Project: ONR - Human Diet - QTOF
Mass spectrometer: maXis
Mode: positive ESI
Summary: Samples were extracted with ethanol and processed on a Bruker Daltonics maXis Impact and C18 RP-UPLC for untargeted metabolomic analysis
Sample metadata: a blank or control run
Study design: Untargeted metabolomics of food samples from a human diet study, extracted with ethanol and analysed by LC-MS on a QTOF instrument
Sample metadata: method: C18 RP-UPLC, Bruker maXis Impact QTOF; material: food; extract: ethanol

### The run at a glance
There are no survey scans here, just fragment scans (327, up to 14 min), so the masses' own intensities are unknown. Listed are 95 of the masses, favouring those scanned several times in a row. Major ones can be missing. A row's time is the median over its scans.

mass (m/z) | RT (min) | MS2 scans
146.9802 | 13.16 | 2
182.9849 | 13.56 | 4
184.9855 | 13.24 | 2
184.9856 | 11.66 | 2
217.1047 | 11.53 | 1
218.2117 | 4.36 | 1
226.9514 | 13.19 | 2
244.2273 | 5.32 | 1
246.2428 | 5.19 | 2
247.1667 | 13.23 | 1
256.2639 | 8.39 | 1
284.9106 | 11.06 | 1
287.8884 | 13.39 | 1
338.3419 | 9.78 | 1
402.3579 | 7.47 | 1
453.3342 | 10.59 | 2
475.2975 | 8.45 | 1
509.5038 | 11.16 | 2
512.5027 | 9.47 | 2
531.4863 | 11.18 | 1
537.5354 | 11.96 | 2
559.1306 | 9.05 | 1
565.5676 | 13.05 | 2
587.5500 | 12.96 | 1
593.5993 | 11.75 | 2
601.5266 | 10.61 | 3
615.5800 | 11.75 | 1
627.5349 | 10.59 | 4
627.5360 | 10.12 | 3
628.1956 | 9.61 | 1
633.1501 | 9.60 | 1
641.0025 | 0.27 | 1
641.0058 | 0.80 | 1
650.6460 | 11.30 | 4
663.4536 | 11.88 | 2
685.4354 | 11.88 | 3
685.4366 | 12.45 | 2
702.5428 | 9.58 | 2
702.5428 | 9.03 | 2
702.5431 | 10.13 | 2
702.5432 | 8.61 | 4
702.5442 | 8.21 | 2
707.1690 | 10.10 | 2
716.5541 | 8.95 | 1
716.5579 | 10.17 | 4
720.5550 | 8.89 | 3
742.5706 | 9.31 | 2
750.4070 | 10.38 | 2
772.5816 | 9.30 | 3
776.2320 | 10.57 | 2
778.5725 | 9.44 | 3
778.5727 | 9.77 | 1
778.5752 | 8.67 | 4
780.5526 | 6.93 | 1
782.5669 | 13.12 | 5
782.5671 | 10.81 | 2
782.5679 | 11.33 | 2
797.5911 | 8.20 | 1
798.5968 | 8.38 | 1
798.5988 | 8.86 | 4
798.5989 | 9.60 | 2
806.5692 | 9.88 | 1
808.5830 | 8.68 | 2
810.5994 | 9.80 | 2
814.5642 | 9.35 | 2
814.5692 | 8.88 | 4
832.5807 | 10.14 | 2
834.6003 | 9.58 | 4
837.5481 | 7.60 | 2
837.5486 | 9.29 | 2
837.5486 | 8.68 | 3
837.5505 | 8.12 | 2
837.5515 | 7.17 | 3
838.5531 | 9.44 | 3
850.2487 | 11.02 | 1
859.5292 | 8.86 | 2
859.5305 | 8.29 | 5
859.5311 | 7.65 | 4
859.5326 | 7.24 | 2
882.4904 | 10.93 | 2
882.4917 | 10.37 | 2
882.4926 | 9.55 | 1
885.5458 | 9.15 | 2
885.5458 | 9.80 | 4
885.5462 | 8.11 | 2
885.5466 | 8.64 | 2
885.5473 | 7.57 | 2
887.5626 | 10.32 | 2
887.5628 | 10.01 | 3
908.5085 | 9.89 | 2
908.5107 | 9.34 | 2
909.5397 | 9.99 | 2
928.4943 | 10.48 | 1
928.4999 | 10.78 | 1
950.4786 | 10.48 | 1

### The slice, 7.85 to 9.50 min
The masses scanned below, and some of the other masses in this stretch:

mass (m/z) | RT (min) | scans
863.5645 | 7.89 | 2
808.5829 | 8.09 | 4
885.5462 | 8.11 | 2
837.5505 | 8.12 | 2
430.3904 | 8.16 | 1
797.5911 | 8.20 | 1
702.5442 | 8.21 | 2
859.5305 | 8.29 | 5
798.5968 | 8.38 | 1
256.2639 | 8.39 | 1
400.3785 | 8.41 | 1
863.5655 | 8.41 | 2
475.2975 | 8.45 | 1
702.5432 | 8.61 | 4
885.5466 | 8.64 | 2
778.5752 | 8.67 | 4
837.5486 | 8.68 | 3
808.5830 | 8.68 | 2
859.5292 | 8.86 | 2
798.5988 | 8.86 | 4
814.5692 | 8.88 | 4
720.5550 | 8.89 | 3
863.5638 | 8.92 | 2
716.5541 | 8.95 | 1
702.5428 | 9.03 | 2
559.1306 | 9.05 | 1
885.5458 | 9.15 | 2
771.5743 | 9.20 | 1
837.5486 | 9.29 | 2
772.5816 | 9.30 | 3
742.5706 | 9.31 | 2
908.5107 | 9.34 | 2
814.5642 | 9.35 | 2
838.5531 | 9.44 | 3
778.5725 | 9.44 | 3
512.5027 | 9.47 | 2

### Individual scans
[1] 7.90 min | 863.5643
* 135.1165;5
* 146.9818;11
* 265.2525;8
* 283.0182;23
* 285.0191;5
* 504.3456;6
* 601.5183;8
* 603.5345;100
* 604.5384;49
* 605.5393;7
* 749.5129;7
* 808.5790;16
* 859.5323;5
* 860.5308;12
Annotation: Ion C45H84O13P+, likely [M+H]+ of C45H83O13P; structure open.

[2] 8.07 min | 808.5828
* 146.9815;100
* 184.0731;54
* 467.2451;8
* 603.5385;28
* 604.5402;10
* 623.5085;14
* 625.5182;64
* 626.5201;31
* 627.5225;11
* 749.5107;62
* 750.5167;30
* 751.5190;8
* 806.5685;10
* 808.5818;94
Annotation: Ion formula C44H84NNaO8P+; adduct and structure open. Confidence 0.95. Likely class: Glycerophospholipids.
Fragment ions:
146.9815 C2H5NaO4P+
603.5385 C42H69NO+•
749.5107 C41H75NaO8P+ (C3H9N lost)
808.5818 C44H84NNaO8P+ precursor

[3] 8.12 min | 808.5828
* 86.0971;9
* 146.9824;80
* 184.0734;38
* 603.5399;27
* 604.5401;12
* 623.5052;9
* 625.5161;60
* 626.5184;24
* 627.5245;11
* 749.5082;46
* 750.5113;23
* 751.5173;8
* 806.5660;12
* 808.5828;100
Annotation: Ion formula C44H84NNaO8P+; adduct and structure open. Confidence 0.92. Likely class: Glycerophospholipids. This scan alone may not settle the call.
Fragment ions:
86.0971 C5H12N+
146.9824 C2H5NaO4P+
603.5399 C42H69NO+•
623.5052 C41H67O4+
749.5082 C41H75NaO8P+ (C3H9N lost)
808.5828 C44H84NNaO8P+ precursor

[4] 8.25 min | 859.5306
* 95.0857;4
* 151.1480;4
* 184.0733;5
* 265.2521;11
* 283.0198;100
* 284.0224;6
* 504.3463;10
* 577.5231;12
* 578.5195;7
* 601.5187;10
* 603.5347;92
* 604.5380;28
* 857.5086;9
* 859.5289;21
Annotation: Tentative composition C43H81NaO13P+. Confidence 0.54.
Fragment ions:
95.0857 C7H11+
151.1480 C11H19+
265.2521 C18H33O+
283.0198 C6H13NaO9P+
859.5289 C43H81NaO13P+ precursor

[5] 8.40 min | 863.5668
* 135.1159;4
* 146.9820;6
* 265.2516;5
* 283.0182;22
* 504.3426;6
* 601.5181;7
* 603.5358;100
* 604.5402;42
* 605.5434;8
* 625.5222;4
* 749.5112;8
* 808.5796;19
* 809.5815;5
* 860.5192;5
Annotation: Ion C45H84O13P+, likely [M+H]+ of C45H83O13P; structure open. Confidence 0.78.
Fragment ions:
135.1159 C10H15+
265.2516 C18H33O+
601.5181 C39H69O4+
603.5358 C39H71O4+
749.5112 C43H74O8P+

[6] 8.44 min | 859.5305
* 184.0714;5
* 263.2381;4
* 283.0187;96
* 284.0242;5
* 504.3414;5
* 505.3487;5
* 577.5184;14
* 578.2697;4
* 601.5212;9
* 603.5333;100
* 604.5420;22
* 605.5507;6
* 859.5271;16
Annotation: Tentative composition C43H81NaO13P+. Confidence 0.54.
Fragment ions:
263.2381 C18H31O+
283.0187 C6H13NaO9P+
505.3487 C28H50NaO6+
601.5212 C39H69O4+
859.5271 C43H81NaO13P+ precursor

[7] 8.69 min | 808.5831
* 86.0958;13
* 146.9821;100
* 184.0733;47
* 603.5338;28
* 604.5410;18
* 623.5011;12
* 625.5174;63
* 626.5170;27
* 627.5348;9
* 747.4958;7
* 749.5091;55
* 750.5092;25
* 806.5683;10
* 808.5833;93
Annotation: Ion formula C44H84NNaO8P+; adduct and structure open. Confidence 0.95. Likely class: Glycerophospholipids.
Fragment ions:
86.0958 C5H12N+
146.9821 C2H5NaO4P+
749.5091 C41H75NaO8P+ (C3H9N lost)
808.5833 C44H84NNaO8P+ precursor

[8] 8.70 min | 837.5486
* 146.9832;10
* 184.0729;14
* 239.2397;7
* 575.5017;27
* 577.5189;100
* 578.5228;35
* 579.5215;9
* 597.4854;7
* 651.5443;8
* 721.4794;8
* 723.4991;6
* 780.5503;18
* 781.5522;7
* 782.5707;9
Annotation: A weak lead: PS 40:6, C46H78NO10P, [M+H]+. What was isolated is the M+1 isotope of that ion. Confidence 0.63.

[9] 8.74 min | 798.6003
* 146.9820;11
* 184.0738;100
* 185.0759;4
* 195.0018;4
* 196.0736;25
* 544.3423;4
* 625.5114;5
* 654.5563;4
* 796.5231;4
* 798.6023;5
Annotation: Ion C45H85NO8P+, likely [M+H]+ of C45H84NO8P; structure open. Confidence 0.87.
Fragment ions:
196.0736 C6H15NO4P+
544.3423 C28H51NO7P+
654.5563 C39H77NO4P+
798.6023 C45H85NO8P+ precursor

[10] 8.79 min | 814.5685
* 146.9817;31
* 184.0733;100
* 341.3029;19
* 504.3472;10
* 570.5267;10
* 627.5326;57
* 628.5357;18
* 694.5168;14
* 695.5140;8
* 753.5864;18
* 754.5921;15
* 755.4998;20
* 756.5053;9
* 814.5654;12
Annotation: No confident formula. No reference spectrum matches.

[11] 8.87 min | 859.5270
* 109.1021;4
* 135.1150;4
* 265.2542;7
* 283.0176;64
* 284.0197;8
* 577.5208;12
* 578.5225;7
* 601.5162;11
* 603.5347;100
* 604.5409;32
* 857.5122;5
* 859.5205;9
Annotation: Tentative composition C43H81NaO13P+. Confidence 0.54.
Fragment ions:
109.1021 C8H13+
577.5208 C37H69O4+
601.5162 C37H70NaO4+

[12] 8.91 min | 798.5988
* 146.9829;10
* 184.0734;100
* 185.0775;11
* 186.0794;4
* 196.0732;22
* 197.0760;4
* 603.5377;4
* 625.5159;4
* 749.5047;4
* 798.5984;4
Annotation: Ion C45H85NO8P+, likely [M+H]+ of C45H84NO8P; structure open. Confidence 0.87.
Fragment ions:
196.0732 C6H15NO4P+
625.5159 C34H74O7P+
798.5984 C45H85NO8P+ precursor

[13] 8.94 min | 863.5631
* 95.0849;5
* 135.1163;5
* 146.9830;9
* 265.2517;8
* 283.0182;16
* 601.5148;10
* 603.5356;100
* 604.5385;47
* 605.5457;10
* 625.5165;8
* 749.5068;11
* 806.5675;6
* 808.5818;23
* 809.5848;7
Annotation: Ion C45H84O13P+, likely [M+H]+ of C45H83O13P; structure open.

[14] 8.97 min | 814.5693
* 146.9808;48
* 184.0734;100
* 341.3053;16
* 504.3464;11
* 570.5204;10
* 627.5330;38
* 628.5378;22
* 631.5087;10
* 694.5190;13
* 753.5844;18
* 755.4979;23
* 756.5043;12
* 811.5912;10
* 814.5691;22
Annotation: Losses from the precursor: C3H9N to 755.4979. No confident formula. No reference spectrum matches.

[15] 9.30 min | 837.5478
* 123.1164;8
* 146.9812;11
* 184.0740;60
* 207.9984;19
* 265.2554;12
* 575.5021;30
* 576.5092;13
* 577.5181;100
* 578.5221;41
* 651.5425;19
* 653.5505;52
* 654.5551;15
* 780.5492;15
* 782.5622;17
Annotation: No confident formula. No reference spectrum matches.

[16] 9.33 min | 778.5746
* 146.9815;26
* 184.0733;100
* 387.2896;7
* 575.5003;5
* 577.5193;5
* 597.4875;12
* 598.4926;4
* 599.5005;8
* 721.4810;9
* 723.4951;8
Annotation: Ion C45H81NO7P+, likely [M+H]+ of C45H80NO7P; structure open. Confidence 0.72.
Fragment ions:
387.2896 C25H39O3+
577.5193 C37H69O4+

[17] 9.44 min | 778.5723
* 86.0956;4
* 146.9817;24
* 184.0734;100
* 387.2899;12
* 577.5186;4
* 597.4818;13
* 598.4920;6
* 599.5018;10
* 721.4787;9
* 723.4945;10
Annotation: Ion C45H81NO7P+, likely [M+H]+ of C45H80NO7P; structure open. This scan alone may not settle the call. Confidence 0.70.
Fragment ions:
86.0956 C5H12N+
387.2899 C25H39O3+
577.5186 C37H69O4+
599.5018 C39H67O4+

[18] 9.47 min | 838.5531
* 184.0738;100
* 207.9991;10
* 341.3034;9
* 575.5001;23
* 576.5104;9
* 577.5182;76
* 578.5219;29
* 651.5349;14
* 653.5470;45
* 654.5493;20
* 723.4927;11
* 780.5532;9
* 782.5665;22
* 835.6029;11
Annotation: Tentative composition C44H82NNaO10P+. This ion alone may not settle the call. Confidence 0.76.
Fragment ions:
207.9991 C3H8NNaO6P+
575.5001 C35H68NaO4+
723.4927 C39H73NaO8P+

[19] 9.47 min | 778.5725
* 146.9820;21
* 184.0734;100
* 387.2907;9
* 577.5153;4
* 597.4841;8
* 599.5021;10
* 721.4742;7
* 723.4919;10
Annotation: Ion C45H81NO7P+, likely [M+H]+ of C45H80NO7P; structure open. Confidence 0.73.
Fragment ions:
387.2907 C25H39O3+
597.4841 C32H70O7P+
599.5021 C39H67O4+

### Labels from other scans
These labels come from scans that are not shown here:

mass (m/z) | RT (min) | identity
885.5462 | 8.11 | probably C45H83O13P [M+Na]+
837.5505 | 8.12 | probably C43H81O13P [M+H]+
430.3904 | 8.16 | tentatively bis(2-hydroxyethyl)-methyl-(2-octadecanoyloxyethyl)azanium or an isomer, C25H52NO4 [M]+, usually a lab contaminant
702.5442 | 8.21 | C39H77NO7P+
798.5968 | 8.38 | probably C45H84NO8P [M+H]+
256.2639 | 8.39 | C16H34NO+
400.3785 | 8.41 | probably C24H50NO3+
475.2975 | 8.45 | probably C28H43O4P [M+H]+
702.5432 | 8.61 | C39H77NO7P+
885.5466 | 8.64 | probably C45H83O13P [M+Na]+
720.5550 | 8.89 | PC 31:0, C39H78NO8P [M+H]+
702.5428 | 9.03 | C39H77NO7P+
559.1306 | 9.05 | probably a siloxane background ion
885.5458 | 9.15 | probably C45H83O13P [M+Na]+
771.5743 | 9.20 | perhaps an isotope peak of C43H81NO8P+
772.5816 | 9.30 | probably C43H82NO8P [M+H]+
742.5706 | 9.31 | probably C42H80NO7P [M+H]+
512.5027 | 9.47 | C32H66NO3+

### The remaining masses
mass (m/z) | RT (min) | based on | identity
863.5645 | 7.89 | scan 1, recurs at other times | probably C45H83O13P [M+H]+ (perhaps background, or a peak's tail)
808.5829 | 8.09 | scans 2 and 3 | C44H84NNaO8P+
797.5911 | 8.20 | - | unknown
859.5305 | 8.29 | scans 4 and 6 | tentatively C43H81NaO13P+
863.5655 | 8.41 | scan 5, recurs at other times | probably C45H83O13P [M+H]+ (perhaps background, or a peak's tail)
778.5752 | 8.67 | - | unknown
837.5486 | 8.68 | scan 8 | perhaps an isotope peak of C46H79NO10P+
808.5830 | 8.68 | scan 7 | C44H84NNaO8P+
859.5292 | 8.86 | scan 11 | tentatively C43H81NaO13P+
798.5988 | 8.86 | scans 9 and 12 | probably C45H84NO8P [M+H]+
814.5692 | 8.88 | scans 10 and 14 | unknown
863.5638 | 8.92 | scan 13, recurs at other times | probably C45H83O13P [M+H]+ (perhaps background, or a peak's tail)
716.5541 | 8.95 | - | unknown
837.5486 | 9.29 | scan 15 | unknown
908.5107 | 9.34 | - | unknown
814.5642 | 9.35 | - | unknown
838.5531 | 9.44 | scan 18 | tentatively C44H82NNaO10P+
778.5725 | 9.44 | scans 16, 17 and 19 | probably C45H80NO7P [M+H]+